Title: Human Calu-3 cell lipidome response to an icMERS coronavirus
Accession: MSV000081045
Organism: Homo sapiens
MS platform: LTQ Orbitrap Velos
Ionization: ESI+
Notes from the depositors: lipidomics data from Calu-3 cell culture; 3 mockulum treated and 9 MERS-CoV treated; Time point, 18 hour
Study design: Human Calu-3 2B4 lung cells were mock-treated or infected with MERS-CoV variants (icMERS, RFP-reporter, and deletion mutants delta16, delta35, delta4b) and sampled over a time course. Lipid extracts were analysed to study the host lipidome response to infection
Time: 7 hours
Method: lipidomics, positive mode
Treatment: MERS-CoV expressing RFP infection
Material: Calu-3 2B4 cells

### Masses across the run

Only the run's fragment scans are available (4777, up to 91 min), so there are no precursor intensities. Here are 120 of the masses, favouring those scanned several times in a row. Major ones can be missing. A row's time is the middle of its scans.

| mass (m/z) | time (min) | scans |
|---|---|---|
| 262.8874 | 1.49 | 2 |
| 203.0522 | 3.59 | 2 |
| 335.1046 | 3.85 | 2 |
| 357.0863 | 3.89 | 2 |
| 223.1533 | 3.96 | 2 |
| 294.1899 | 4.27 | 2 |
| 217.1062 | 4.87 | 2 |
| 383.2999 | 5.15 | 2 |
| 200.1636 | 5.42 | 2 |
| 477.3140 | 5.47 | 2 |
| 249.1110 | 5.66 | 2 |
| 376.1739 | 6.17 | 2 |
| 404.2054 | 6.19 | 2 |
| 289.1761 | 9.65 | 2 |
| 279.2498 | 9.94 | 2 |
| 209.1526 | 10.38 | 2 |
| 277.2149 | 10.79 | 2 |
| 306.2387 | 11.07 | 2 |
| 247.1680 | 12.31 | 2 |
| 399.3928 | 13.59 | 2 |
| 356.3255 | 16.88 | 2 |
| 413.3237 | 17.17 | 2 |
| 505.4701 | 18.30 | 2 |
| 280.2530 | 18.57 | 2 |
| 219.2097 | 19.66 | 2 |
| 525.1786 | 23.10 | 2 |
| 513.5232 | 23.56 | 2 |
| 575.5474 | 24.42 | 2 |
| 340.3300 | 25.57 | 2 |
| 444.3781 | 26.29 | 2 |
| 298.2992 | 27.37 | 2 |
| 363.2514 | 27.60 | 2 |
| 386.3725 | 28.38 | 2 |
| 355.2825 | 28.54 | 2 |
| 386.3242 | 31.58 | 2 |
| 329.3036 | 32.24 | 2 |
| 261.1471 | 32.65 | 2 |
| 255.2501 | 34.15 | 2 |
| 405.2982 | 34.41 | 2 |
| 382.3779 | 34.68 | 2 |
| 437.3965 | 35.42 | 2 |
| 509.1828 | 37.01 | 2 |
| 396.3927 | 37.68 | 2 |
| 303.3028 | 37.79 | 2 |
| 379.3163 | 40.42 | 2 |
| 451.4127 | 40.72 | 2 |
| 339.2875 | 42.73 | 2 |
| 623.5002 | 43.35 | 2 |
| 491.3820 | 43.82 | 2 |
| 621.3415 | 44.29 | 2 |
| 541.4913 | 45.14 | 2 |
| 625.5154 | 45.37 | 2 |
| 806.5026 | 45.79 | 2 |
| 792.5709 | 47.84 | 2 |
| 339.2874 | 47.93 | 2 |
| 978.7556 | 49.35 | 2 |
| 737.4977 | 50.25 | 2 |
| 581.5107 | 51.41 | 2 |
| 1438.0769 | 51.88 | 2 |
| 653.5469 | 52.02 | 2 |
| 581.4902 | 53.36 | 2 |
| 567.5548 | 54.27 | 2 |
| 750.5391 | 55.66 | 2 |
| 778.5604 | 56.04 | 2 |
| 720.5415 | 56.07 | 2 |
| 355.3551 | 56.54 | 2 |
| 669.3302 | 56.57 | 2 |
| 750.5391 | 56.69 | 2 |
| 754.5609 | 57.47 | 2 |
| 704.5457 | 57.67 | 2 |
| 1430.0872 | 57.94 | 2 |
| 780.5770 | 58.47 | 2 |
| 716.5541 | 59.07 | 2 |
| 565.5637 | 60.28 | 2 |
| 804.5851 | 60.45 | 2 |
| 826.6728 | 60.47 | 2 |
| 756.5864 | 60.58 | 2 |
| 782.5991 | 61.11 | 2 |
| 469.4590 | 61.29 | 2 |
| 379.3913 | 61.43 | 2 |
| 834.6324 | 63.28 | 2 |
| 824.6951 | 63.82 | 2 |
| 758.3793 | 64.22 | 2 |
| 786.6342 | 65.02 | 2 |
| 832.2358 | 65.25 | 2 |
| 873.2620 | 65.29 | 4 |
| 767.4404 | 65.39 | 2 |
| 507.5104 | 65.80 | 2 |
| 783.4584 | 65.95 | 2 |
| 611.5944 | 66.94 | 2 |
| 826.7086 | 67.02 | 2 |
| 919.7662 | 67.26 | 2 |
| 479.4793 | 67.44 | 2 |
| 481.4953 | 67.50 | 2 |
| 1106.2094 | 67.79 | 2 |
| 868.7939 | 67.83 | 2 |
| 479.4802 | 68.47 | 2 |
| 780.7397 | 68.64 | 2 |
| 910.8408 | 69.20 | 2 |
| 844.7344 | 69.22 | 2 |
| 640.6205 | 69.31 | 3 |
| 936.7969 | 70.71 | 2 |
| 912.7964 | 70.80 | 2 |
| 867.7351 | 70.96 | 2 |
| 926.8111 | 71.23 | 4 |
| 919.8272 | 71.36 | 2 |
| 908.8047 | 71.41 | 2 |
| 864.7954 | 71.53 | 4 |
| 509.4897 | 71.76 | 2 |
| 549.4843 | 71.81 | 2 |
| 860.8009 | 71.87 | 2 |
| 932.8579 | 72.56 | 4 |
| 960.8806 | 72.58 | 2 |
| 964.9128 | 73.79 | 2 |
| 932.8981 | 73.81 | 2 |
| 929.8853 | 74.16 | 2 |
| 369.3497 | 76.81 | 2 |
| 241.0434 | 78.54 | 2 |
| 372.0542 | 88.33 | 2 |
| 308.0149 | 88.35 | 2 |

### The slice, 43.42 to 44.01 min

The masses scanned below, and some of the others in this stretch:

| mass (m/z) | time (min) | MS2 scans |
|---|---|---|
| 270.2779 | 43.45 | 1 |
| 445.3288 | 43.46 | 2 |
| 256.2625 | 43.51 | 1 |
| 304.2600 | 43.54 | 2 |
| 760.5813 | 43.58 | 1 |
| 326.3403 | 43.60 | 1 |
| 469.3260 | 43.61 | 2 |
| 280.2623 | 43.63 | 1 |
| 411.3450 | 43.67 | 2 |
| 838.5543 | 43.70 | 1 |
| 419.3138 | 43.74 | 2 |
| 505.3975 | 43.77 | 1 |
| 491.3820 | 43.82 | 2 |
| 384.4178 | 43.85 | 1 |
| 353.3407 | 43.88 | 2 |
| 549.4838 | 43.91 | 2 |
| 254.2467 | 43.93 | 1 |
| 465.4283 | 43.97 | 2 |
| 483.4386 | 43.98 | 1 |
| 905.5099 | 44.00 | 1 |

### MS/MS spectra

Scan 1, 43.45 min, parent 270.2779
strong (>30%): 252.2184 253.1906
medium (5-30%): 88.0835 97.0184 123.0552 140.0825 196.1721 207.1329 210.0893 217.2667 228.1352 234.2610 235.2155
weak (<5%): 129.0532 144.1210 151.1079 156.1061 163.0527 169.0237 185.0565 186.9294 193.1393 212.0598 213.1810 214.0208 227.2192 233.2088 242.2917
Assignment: Best ion formula, uncertain: C17H36NO+. This scan alone may not settle the call. Much of the strong signal is not assigned to this ion.

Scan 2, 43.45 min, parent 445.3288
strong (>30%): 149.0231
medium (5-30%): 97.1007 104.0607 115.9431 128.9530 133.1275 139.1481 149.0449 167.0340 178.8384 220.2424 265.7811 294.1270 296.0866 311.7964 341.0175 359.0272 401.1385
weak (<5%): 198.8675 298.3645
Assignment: Best ion formula, uncertain: C28H45O4+. This scan alone may not settle the call. Estimated probability 0.83.

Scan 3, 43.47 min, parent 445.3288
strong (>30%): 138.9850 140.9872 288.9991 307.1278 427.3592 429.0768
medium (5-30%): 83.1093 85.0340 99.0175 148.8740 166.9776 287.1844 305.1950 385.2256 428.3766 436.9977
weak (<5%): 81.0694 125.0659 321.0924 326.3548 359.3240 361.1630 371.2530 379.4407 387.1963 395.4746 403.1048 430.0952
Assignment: Best ion formula, uncertain: C28H45O4+. This scan alone may not settle the call. Much of the strong signal is not assigned to this ion.

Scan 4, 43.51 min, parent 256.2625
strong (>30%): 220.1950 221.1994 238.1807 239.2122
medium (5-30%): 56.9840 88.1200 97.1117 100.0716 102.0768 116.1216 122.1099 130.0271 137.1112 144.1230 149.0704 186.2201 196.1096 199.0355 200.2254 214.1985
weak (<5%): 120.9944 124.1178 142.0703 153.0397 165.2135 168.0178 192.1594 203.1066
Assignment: Best ion formula, uncertain: C16H34NO+. This scan alone may not settle the call. Much of the strong signal is not assigned to this ion.

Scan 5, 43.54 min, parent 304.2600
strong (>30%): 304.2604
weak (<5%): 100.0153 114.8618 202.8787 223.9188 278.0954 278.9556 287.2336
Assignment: The ion is C18H35NNaO+. This ion alone may not settle the call.

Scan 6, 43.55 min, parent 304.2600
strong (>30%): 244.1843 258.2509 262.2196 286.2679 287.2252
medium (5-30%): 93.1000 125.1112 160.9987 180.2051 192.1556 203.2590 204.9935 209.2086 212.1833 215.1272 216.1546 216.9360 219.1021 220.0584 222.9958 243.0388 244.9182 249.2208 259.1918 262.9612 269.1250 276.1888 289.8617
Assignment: The ion is C18H35NNaO+. This ion alone may not settle the call. Much of the strong signal is not assigned to this ion.

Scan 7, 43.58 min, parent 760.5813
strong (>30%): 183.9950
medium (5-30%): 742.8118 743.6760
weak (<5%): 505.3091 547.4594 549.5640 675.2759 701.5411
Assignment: Probably PC 34:1, C42H82NO8P, as [M+H]+. Estimated probability 0.74.

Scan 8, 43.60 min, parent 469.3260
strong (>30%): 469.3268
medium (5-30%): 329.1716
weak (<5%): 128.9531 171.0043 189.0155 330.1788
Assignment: Assigned product ions: 329.1716 C18H26NaO4+, 189.0155 C8H6NaO4+. Likely formula C28H46O4 ([M+Na]+, ion C28H46NaO4+). Estimated probability 0.78. Likely class: Benzene and substituted derivatives.

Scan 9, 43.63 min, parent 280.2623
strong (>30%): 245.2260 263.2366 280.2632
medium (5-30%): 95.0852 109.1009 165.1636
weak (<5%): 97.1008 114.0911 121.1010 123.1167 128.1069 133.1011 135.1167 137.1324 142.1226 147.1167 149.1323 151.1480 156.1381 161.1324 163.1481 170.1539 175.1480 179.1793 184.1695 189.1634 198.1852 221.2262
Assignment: Assigned ions: 263.2366 C18H31O+, 245.2260 C18H29+, 109.1009 C8H13+. The ion is C18H34NO+. Estimated probability 1.00.

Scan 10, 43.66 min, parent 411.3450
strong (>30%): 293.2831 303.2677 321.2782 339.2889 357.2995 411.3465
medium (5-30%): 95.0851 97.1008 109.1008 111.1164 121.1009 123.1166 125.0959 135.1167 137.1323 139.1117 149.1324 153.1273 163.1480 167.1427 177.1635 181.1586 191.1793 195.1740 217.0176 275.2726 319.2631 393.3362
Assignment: Assigned product ions: 357.2995 C21H41O4+, 339.2889 C21H39O3+, 321.2782 C21H37O2+, 293.2831 C20H37O+, 275.2726 C20H35+, 95.0851 C7H11+. Best ion formula, uncertain: C25H47O4+. Estimated probability 0.74.

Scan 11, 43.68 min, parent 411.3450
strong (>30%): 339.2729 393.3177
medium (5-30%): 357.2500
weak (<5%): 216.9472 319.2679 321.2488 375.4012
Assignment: Best ion formula, uncertain: C25H47O4+. This scan alone may not settle the call. Much of the strong signal is not assigned to this ion.

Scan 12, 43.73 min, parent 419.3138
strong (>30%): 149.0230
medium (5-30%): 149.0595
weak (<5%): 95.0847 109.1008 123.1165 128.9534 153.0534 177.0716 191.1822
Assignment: Likely formula C26H42O4 ([M+H]+, ion C26H43O4+). Estimated probability 0.88.

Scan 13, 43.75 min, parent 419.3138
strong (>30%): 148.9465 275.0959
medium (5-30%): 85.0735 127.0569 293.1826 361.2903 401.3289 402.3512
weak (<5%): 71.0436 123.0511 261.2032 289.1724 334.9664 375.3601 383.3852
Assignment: The ion is C26H43O4+. This scan alone may not settle the call. Much of the strong signal is not assigned to this ion.

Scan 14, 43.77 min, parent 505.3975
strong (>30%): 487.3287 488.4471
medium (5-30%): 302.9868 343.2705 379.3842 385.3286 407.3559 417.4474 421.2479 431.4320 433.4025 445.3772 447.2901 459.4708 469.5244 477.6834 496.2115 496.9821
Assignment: Best ion formula, uncertain: C30H53N2O4+. This scan alone may not settle the call.

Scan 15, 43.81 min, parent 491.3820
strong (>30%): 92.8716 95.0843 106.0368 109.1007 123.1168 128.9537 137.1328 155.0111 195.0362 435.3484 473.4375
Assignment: Best ion formula, uncertain: C29H51N2O4+.

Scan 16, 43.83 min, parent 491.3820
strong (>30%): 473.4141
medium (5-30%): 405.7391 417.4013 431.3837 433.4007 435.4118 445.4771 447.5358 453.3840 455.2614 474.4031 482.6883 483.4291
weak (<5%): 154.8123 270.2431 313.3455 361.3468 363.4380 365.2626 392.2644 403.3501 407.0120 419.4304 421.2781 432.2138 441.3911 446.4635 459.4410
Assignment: Best ion formula, uncertain: C29H51N2O4+. This scan alone may not settle the call.

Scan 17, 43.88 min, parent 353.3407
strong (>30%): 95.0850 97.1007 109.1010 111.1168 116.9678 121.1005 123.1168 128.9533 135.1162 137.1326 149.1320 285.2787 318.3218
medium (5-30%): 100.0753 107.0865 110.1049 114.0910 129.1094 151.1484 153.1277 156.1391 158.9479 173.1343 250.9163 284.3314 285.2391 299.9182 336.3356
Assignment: Fragments: 149.1320 C11H17+, 123.1168 C9H15+, 111.1168 C8H15+, 109.1010 C8H13+, 97.1007 C7H13+, 95.0850 C7H11+. Likely formula C23H44O2 ([M+H]+, ion C23H45O2+). Estimated probability 0.73.

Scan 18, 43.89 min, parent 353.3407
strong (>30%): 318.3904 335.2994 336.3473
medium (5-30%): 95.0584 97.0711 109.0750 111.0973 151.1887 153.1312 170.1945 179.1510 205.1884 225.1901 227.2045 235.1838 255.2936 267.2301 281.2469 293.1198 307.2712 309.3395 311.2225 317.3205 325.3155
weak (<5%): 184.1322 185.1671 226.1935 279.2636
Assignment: The ion is C23H45O2+. This scan alone may not settle the call. Much of the strong signal is not assigned to this ion.

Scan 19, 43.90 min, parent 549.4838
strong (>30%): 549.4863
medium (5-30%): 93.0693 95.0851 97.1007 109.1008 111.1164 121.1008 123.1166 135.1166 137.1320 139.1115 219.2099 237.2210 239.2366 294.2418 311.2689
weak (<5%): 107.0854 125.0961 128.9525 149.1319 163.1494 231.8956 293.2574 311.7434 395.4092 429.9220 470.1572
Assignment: Peaks explained: 135.1166 C10H15+, 121.1008 C9H13+, 109.1008 C8H13+, 95.0851 C7H11+. Likely formula C35H66O5 ([M+H-H2O]+, ion C35H65O4+). Estimated probability 0.89. Likely class: Glycerolipids.

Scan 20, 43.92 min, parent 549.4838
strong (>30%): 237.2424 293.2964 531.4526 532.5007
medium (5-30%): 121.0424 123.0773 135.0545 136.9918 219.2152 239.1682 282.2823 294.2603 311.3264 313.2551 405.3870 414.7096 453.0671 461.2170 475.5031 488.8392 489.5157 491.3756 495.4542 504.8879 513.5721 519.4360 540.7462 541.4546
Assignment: The ion is C35H65O4+. This scan alone may not settle the call. Much of the strong signal is not assigned to this ion.

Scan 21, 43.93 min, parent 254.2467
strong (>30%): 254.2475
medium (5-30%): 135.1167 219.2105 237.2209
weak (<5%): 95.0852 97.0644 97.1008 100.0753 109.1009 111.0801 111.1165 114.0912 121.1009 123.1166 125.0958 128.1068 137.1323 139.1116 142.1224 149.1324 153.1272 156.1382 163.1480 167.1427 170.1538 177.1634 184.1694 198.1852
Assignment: Fragments: 237.2209 C16H29O+, 219.2105 C16H27+, 135.1167 C10H15+, 114.0912 C6H12NO+. A weak lead: FA 16:1 amide, C16H31NO, [M+H]+. Estimated probability 0.56.

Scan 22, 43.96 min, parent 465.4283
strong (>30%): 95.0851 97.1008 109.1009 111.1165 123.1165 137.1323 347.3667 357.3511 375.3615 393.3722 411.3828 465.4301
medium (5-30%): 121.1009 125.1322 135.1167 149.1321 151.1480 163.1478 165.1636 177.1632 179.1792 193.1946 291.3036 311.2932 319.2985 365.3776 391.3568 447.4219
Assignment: Fragments: 375.3615 C26H47O+, 109.1009 C8H13+. Best ion formula, uncertain: C30H57O3+. Estimated probability 0.58.

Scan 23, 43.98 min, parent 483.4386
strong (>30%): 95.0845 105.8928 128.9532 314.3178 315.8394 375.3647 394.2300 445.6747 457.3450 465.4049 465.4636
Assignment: Best ion formula, uncertain: C30H59O4+.

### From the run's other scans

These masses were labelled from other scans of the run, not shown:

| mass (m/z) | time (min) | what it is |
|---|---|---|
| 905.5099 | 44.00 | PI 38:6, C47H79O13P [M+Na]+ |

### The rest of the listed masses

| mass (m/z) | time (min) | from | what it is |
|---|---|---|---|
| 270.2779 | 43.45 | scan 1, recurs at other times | tentatively C17H36NO+ (the spectrum may be mixed) (perhaps background, or a peak's tail) |
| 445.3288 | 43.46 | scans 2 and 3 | tentatively C28H45O4+ |
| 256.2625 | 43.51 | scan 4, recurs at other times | tentatively C16H34NO+ (the spectrum may be mixed) (perhaps background, or a peak's tail) |
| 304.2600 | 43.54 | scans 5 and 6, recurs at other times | probably C18H35NNaO+ (perhaps background, or a peak's tail) |
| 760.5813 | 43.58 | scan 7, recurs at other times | likely PC 34:1, C42H82NO8P [M+H]+ (perhaps background, or a peak's tail) |
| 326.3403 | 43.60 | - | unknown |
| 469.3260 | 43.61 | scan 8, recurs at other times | probably C28H46O4 [M+Na]+ (perhaps background, or a peak's tail) |
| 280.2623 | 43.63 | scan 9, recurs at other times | C18H34NO+ (perhaps background, or a peak's tail) |
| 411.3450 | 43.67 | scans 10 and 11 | tentatively C25H47O4+ |
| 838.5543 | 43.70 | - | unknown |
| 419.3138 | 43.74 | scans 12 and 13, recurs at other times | probably C26H42O4 [M+H]+ (perhaps background, or a peak's tail) |
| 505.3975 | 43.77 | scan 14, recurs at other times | tentatively C30H53N2O4+ (perhaps background, or a peak's tail) |
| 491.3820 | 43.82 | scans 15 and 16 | tentatively C29H51N2O4+ |
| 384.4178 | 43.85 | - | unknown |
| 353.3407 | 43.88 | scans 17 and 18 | probably C23H44O2 [M+H]+ |
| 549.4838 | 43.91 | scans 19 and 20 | probably C35H66O5 [M+H-H2O]+ |
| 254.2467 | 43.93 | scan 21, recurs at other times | tentatively FA 16:1 amide, C16H31NO [M+H]+ (perhaps background, or a peak's tail) |
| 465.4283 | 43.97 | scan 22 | tentatively C30H57O3+ |
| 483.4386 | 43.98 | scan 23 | tentatively C30H59O4+ |